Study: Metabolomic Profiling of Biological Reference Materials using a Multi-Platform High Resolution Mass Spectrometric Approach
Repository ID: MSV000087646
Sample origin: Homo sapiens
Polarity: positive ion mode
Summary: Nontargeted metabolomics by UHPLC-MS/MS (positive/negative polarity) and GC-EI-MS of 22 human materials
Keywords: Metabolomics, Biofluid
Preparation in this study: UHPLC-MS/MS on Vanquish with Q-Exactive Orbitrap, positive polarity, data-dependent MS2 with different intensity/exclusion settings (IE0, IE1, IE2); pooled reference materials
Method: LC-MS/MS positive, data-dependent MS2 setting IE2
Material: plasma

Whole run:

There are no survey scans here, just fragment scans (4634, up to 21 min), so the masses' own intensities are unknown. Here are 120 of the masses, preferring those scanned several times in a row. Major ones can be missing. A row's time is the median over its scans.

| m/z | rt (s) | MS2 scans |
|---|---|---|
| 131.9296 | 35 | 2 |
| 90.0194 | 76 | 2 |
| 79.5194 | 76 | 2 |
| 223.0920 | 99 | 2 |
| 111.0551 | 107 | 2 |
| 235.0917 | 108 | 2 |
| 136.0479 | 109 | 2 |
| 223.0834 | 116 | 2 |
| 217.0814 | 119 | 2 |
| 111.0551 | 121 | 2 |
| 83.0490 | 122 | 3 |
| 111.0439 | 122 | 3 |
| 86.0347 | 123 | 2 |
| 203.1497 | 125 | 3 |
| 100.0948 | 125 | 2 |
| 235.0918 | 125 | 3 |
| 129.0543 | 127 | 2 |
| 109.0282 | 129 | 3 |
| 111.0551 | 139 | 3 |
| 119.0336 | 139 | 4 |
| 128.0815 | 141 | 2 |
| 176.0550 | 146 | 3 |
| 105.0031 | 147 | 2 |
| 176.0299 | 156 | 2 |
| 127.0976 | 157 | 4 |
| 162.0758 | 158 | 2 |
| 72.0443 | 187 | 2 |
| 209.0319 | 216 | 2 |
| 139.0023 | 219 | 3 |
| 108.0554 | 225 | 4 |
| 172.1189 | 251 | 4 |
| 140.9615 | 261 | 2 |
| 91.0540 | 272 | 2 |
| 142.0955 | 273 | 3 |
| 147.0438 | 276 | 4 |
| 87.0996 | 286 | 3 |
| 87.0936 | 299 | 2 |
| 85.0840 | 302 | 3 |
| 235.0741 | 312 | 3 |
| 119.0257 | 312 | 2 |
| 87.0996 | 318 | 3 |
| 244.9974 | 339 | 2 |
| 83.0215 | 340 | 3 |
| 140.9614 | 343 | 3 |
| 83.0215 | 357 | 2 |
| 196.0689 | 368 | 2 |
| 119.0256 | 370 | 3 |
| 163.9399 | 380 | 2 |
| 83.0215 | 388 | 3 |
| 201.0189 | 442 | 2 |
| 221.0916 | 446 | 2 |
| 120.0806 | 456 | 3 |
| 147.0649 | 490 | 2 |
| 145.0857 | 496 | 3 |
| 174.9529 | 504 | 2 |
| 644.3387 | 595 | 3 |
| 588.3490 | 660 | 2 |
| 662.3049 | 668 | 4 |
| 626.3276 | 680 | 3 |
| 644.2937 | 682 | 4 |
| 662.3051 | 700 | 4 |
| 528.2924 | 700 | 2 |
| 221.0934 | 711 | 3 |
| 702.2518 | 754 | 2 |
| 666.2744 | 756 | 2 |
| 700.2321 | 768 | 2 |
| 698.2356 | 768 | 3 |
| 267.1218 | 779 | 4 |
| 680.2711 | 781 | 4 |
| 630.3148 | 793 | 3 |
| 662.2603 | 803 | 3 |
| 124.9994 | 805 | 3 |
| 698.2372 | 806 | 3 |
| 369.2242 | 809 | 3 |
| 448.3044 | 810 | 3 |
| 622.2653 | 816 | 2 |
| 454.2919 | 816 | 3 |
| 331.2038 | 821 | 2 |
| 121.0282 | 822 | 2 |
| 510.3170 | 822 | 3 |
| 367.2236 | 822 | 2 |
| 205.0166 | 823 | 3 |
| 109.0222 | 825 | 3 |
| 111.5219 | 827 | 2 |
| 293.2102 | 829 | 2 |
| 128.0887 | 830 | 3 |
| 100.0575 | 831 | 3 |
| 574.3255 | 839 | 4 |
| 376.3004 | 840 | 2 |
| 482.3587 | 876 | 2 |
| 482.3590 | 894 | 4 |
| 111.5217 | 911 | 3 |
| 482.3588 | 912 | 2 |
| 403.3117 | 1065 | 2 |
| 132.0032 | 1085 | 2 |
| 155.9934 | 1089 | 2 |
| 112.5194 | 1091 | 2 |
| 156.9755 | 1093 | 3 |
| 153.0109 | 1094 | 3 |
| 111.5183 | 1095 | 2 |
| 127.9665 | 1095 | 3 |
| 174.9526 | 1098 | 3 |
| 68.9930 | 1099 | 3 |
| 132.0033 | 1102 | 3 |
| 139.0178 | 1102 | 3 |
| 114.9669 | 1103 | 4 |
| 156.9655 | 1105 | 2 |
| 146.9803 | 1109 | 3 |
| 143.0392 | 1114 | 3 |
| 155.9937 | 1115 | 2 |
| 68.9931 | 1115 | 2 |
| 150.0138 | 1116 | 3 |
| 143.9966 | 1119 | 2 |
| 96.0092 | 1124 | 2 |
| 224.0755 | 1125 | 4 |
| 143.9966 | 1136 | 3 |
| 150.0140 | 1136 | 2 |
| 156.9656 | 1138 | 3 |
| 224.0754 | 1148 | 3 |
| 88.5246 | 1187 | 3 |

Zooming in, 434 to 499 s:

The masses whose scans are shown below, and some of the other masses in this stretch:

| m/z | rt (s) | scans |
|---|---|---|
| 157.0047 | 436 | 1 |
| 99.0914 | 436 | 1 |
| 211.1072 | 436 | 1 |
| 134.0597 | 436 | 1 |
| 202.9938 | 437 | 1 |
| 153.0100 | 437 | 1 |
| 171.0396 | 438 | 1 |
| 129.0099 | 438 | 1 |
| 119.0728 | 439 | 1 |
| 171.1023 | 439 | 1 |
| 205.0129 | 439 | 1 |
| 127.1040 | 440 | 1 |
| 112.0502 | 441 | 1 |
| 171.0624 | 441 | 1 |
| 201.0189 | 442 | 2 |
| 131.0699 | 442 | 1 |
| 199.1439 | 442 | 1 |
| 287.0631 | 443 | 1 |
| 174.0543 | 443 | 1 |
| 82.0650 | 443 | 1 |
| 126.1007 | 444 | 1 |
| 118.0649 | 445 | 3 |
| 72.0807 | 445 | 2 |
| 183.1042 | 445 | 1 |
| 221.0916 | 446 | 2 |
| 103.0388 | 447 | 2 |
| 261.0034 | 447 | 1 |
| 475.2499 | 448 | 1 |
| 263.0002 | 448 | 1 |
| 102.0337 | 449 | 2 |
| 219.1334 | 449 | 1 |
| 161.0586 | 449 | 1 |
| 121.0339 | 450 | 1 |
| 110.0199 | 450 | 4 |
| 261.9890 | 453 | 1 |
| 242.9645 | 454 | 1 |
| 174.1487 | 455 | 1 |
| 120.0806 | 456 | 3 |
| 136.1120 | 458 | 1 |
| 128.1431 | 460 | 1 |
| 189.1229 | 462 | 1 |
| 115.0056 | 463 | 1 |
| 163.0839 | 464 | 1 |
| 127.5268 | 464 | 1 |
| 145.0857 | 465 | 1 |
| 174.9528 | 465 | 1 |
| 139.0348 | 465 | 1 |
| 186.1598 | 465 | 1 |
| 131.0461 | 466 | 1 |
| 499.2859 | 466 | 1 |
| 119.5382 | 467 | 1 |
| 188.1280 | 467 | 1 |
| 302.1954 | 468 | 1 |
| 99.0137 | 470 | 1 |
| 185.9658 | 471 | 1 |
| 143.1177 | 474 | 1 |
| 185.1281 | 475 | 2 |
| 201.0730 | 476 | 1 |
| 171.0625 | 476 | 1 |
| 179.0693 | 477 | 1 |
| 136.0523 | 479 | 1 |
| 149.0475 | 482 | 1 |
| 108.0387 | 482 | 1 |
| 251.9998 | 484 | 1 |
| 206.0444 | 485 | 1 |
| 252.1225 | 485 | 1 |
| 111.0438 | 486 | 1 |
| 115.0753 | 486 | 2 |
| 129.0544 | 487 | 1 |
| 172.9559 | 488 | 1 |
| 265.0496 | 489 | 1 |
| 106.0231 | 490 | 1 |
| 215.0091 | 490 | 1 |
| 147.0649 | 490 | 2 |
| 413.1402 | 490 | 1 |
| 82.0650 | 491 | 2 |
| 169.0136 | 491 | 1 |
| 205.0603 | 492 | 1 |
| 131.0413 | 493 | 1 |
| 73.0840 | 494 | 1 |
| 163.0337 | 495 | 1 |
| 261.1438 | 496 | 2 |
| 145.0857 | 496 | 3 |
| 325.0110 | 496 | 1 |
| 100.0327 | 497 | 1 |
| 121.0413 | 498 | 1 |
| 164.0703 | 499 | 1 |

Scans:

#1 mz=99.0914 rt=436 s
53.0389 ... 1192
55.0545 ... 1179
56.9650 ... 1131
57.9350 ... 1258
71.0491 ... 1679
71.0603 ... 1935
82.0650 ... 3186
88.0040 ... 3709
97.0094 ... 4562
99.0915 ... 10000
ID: Ion C5H11N2+, likely [M+H]+ of C5H10N2; structure open.

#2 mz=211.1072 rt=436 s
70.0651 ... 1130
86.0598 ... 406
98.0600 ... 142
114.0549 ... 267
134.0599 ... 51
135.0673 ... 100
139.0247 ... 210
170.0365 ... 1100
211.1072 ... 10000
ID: Ion C10H15N2O3+, likely [M+H]+ of C10H14N2O3; structure open. Class: Carboxylic acids and derivatives.
Peak assignments:
- 211.1072 C10H15N2O3+ (precursor)
- 134.0599 C8H8NO+ (loss of C2H7NO2)
- 114.0549 C5H8NO2+ (loss of C5H7NO)
- 98.0600 C5H8NO+ (loss of C5H7NO2)
- 86.0598 C4H8NO+ (loss of C6H7NO2)
- 70.0651 C4H8N+ (loss of C6H7NO3)
Chance of each structure for C10H14N2O3 [M+H]+:
- Cyclic-Pro-hyp, O=C1C2CC(O)CN2C(=O)C2CCCN12 0.36
- C=CCC1C(=O)N2CCCC2C(=O)N1O 0.05
- O=C1C2C(O)CCN2C(=O)C2CCCN12 (in silico) 0.04
- not listed 0.55

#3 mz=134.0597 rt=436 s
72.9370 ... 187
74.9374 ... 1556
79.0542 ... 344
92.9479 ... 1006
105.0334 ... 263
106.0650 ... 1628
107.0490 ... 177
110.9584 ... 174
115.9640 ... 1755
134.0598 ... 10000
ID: Ion formula C8H8NO+; adduct and structure open. This scan alone may not settle the call.

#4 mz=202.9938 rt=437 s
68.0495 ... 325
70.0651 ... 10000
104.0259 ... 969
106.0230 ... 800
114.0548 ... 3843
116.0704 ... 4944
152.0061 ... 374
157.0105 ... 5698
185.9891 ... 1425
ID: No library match. No formula scored well.

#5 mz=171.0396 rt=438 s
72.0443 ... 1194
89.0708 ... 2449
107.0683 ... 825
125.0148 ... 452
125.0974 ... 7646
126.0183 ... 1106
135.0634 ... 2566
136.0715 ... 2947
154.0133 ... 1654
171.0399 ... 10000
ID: Ion formula C8H9ClNO+; adduct and structure open. What was isolated is the M+1 isotope of that ion.

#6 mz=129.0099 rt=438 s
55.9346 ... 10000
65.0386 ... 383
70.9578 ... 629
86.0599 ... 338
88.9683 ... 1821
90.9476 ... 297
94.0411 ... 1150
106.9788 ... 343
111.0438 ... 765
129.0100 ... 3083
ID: Ion formula C6H6ClO+; adduct and structure open. This scan alone may not settle the call.

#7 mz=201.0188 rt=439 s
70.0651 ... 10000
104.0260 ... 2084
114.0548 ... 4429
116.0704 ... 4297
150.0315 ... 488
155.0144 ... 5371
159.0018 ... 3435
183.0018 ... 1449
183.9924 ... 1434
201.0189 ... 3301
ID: Ion C5H11Cl2N2O2+, likely [M+H]+ of C5H10Cl2N2O2; structure open. Class: Carboxylic acids and derivatives.
Peak assignments:
- 201.0189 C5H11Cl2N2O2+ (precursor)
- 183.9924 C5H8Cl2NO2+ (loss of NH3)
- 155.0144 C4H9Cl2N2+ (loss of CH2O2)
- 150.0315 C5H9ClNO2+ (loss of H2ClN)
- 116.0704 C5H10NO2+ (loss of HCl2N)
- 104.0260 C4H7ClN+ (loss of CH4ClNO2)
- 70.0651 C4H8N+ (loss of CH3Cl2NO2)
Chance of each structure for C5H10Cl2N2O2 [M+H]+:
- 2-amino-5-(dichloroamino)pentanoic acid, NC(CCCN(Cl)Cl)C(=O)O 0.49
- O=C(O)C(CCCNCl)NCl (in silico) 0.06
- not listed 0.45

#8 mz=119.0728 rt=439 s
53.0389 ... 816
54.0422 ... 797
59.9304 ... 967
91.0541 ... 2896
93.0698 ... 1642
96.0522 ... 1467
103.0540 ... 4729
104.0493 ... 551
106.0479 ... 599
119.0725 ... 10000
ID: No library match. No formula scored well. Low-mass fragments fit 104.0493 C7H6N+, 103.0540 C8H7+, 91.0541 C7H7+, 53.0389 C4H5+. Often a marker: 91.0541 (benzyl or tropylium); isomers are possible.

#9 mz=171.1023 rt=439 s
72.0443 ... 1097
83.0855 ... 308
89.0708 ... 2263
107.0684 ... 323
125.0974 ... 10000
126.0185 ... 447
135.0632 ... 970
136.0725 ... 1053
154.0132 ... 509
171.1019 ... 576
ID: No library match. No formula scored well. Neutral losses: CH2O2 to 125.0974.

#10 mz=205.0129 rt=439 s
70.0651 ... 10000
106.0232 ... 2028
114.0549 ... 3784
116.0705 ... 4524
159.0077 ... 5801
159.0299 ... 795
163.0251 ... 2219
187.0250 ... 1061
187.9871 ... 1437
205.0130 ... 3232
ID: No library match. No formula scored well. Neutral losses: NH3 to 187.9871, CH2O2 to 159.0077.

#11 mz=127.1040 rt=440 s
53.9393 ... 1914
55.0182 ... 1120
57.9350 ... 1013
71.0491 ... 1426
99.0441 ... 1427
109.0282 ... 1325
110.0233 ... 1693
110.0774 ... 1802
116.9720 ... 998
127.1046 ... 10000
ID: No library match. No formula scored well. Neutral losses: NH3 to 110.0774.

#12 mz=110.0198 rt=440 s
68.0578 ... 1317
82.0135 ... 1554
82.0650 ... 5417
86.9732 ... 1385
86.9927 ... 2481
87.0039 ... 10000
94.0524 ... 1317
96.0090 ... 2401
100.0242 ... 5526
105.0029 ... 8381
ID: Reads as inorganic or metal-containing ion. This scan alone may not settle the call.

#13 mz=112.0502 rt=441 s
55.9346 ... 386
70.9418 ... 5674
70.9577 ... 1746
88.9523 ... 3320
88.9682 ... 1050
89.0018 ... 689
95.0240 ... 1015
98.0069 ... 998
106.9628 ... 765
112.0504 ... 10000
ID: Ion C4H6N3O+, likely [M+H]+ of C4H5N3O; structure open. Some main peaks are unassigned, so the spectrum may be mixed.

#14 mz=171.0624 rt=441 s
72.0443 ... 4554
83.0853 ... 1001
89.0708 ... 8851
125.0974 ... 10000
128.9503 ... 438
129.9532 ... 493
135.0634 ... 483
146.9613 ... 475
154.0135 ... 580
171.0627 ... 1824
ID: Best ion formula, uncertain: C6H12NaO4+. Another ion of the same compound would help confirm this. Some main peaks are unassigned, so the spectrum may be mixed.

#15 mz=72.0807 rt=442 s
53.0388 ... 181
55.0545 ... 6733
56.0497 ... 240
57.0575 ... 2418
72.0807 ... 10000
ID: Ion C4H10N+, likely [M+H]+ of C4H9N; structure open.
Peak assignments:
- 72.0807 C4H10N+ (precursor)
- 55.0545 C4H7+ (loss of NH3)
Chance of each structure:
- Pyrrolidine, C1CCNC1 as [M+H]+ 0.38
- 1-amino-2-methylpropan-2-ol, CC(C)(O)CN as [M+H-H2O]+ 0.05
- not listed 0.57

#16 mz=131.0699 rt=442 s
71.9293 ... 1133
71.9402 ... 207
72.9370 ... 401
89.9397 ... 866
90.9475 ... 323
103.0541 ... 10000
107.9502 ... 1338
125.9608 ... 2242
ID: Reads as inorganic or metal-containing ion.

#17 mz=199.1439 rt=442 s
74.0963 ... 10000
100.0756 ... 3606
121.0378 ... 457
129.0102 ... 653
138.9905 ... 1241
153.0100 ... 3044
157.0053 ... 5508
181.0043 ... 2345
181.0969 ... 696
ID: Ion C10H19N2O2+, likely [M+H]+ of C10H18N2O2; structure open.
Peak assignments:
- 100.0756 C5H10NO+ (loss of C5H9NO)
- 74.0963 C4H12N+ (loss of C6H7NO2)

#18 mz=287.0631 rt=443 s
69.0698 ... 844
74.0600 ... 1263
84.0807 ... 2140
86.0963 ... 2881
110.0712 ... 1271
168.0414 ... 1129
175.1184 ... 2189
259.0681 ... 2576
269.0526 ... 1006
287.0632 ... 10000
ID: Best ion formula, uncertain: C12H12N2NaO5+. This scan alone may not settle the call.

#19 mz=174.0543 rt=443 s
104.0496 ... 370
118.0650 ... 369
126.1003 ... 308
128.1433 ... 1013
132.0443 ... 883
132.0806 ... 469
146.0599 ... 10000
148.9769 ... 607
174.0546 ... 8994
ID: Likely 2-quinolinecarboxylic acid, O=C(O)c1ccc2ccccc2n1 or a close isomer (C10H7NO2, [M+H]+).
Peak assignments:
- 174.0546 C10H8NO2+ (precursor)
- 146.0599 C9H8NO+ (loss of CO)
- 132.0443 C8H6NO+ (loss of C2H2O)
Chance of each structure for C10H7NO2 [M+H]+:
- 2-quinolinecarboxylic acid, O=C(O)c1ccc2ccccc2n1 0.35
- not listed 0.65

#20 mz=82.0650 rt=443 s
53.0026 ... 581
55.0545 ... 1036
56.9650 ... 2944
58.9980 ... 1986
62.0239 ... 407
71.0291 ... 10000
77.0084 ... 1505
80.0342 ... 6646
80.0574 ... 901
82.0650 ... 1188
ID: Ion formula C5H8N+; adduct and structure open. Another ion of the same compound would help confirm this. Some main peaks are unassigned, so the spectrum may be mixed.

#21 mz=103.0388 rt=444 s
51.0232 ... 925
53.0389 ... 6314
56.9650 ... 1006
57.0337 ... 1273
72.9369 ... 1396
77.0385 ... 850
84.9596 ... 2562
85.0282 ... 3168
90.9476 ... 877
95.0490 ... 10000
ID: Ion C4H7O3+, likely [M+H]+ of C4H6O3; structure open.

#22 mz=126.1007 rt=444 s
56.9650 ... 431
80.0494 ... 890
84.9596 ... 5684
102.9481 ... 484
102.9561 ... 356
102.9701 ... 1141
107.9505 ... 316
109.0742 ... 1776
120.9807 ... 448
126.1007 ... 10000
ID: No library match. No formula scored well. Neutral losses: NH3 to 109.0742. Low-mass fragments fit 80.0494 C5H6N+.

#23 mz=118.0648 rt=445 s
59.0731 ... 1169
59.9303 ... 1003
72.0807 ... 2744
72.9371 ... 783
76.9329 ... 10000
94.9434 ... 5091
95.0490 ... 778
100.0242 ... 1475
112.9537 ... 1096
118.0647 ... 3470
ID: Ion formula C8H8N+; adduct and structure open.

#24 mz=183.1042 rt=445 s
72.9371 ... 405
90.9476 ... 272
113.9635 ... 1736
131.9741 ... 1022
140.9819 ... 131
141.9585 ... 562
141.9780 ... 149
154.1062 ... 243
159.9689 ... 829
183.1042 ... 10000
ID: Reads as inorganic or metal-containing ion.

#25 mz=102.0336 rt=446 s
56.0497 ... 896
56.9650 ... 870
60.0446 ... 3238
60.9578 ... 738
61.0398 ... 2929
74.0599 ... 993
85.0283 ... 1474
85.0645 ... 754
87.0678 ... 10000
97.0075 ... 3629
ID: Best ion formula, uncertain: C7H4N+. Another ion of the same compound would help confirm this. Some main peaks are unassigned, so the spectrum may be mixed.

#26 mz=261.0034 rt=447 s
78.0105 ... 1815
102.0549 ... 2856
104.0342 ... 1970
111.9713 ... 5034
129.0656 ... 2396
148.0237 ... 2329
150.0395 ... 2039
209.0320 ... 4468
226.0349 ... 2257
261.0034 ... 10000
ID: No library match. No formula scored well. Low-mass fragments fit 104.0342 C3H6NO3+.

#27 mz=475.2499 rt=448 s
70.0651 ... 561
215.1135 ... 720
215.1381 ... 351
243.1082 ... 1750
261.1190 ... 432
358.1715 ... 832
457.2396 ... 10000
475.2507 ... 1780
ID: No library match. No formula scored well. Neutral losses: H2O to 457.2396. Low-mass fragments fit 70.0651 C4H8N+.

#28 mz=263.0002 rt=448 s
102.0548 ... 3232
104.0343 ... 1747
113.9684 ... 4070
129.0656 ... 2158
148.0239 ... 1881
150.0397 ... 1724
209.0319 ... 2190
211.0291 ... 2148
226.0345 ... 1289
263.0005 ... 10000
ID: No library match. No formula scored well.

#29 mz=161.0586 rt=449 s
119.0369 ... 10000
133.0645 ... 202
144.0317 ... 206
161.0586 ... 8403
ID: Ion formula C5H10ClN4+; adduct and structure open.
Peak assignments:
- 161.0586 C5H10ClN4+ (precursor)
- 119.0369 C4H8ClN2+ (loss of CH2N2)

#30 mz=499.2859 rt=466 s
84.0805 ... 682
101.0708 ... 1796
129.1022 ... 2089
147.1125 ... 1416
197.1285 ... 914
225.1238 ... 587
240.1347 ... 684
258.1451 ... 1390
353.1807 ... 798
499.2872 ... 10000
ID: Ion C22H39N6O7+, likely [M+H]+ of C22H38N6O7; structure open. Class: Polypeptides.
Peak assignments:
- 499.2872 C22H39N6O7+ (precursor)
- 353.1807 C16H25N4O5+ (loss of C6H14N2O2)
- 258.1451 C11H20N3O4+
- 240.1347 C11H18N3O3+
- 225.1238 C11H17N2O3+
- 197.1285 C10H17N2O2+
- 147.1125 C6H15N2O2+
- 129.1022 C6H13N2O+
- 101.0708 C4H9N2O+
- 84.0805 C5H10N+
Chance of each structure for C22H38N6O7 [M+H]+:
- CC(C)CC(NC(=O)C1CCC(=O)N1)C(=O)NC(CCC(N)=O)C(=O)NC(CCCCN)C(=O)O (in silico) 0.09
- CCC(C)C(NC(=O)C1CCC(=O)N1)C(=O)NC(CCC(N)=O)C(=O)NC(CCCCN)C(=O)O (in silico) 0.08
- not listed 0.83

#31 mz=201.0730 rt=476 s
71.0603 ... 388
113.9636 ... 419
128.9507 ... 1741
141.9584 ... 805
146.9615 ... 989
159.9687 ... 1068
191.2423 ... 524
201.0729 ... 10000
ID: Best ion formula, uncertain: C7H14NaO5+. Another ion of the same compound would help confirm this.

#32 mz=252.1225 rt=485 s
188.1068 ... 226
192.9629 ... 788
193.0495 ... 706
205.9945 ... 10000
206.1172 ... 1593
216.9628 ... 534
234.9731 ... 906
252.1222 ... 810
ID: Best ion formula, uncertain: C13H18NO4+. Some main peaks are unassigned, so the spectrum may be mixed.

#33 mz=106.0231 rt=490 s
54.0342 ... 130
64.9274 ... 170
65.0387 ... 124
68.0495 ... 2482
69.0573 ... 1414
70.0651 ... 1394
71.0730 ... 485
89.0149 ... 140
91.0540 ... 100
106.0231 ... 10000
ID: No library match. No formula scored well.

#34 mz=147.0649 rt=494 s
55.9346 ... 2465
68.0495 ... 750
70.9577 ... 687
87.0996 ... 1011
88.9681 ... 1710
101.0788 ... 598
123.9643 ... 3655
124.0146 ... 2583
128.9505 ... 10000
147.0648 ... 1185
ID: Best ion formula, uncertain: C6H11O4+. Some main peaks are unassigned, so the spectrum may be mixed.

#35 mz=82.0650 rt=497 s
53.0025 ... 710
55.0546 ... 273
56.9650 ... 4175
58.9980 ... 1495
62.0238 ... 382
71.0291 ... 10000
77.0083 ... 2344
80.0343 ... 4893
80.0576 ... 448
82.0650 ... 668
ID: Ion formula C5H8N+; adduct and structure open. Another ion of the same compound would help confirm this. Some main peaks are unassigned, so the spectrum may be mixed.

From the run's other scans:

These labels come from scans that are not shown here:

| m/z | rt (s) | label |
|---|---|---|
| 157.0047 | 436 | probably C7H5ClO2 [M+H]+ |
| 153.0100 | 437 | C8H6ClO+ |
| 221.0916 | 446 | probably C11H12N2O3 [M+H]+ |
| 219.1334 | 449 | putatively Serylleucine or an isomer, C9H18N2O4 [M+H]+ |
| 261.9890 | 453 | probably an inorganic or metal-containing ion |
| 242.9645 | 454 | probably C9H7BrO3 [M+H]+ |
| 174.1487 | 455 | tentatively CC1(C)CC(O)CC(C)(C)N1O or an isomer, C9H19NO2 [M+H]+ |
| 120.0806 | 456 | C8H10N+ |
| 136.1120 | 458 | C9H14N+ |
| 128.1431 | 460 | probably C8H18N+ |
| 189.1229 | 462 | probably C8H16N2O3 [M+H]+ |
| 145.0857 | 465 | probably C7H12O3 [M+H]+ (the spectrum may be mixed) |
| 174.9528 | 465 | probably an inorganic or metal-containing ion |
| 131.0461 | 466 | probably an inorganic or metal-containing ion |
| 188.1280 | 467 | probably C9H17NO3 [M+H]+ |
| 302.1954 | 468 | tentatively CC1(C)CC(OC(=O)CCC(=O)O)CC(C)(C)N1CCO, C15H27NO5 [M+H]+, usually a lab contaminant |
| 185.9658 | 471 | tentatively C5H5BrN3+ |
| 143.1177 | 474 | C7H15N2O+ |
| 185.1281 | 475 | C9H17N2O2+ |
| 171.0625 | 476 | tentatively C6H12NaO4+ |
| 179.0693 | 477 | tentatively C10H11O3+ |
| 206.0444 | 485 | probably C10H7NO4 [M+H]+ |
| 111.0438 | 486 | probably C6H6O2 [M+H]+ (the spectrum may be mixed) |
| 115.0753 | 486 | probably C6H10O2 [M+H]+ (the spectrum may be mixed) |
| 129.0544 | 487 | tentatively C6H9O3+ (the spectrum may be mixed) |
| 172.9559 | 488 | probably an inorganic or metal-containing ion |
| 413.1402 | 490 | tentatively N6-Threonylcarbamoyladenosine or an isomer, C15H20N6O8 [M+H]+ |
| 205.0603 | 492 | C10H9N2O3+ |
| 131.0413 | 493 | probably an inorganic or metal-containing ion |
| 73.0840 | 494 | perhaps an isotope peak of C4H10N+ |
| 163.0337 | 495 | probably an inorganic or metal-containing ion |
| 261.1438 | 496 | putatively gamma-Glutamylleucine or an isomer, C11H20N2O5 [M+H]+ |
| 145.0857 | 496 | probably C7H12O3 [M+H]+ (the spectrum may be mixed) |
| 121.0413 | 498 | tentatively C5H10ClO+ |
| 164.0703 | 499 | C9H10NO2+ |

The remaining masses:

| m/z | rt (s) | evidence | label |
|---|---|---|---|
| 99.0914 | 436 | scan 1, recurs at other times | probably C5H10N2 [M+H]+ (perhaps background, or a peak's tail) |
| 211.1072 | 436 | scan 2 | probably C10H14N2O3 [M+H]+ |
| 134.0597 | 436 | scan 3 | probably C8H8NO+ |
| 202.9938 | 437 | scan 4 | no label |
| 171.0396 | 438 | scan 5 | perhaps an isotope peak of C8H9ClNO+ |
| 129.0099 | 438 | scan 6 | probably C6H6ClO+ |
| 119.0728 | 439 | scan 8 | no label |
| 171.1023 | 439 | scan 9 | no label |
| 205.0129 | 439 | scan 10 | no label |
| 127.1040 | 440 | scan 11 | no label |
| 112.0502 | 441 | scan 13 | probably C4H5N3O [M+H]+ (the spectrum may be mixed) |
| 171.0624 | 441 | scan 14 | tentatively C6H12NaO4+ (the spectrum may be mixed) |
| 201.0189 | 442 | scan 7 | probably C5H10Cl2N2O2 [M+H]+ |
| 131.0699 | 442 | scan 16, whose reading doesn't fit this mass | no label |
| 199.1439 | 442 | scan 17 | probably C10H18N2O2 [M+H]+ |
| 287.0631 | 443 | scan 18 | tentatively C12H12N2NaO5+ |
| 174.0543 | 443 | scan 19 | likely 2-quinolinecarboxylic acid or an isomer, C10H7NO2 [M+H]+ |
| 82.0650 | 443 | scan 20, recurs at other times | probably C5H8N+ (the spectrum may be mixed) (perhaps background, or a peak's tail) |
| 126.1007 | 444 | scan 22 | no label |
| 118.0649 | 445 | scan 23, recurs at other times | probably C8H8N+ (perhaps background, or a peak's tail) |
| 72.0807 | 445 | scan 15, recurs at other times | probably C4H9N [M+H]+ (perhaps background, or a peak's tail) |
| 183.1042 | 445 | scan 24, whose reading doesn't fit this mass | no label |
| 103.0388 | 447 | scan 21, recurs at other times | probably C4H6O3 [M+H]+ (perhaps background, or a peak's tail) |
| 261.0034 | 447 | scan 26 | no label |
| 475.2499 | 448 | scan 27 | no label |
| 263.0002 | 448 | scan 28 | no label |
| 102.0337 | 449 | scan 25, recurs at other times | tentatively C7H4N+ (the spectrum may be mixed) (perhaps background, or a peak's tail) |
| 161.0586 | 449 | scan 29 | C5H10ClN4+ |
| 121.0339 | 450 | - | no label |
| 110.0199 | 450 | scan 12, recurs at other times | probably an inorganic or metal-containing ion (perhaps background, or a peak's tail) |
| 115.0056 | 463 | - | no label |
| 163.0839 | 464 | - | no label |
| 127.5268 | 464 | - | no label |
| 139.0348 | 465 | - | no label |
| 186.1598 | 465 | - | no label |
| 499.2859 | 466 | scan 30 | probably C22H38N6O7 [M+H]+ |
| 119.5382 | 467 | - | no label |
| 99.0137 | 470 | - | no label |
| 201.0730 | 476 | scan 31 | tentatively C7H14NaO5+ |
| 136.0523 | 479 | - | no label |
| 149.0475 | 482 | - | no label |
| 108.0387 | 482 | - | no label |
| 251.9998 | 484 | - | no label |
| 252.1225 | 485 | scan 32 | tentatively C13H18NO4+ (the spectrum may be mixed) |
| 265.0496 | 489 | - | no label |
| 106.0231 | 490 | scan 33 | no label |
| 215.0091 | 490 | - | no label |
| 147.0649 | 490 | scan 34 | tentatively C6H11O4+ (the spectrum may be mixed) |
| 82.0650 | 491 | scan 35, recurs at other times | probably C5H8N+ (the spectrum may be mixed) (perhaps background, or a peak's tail) |
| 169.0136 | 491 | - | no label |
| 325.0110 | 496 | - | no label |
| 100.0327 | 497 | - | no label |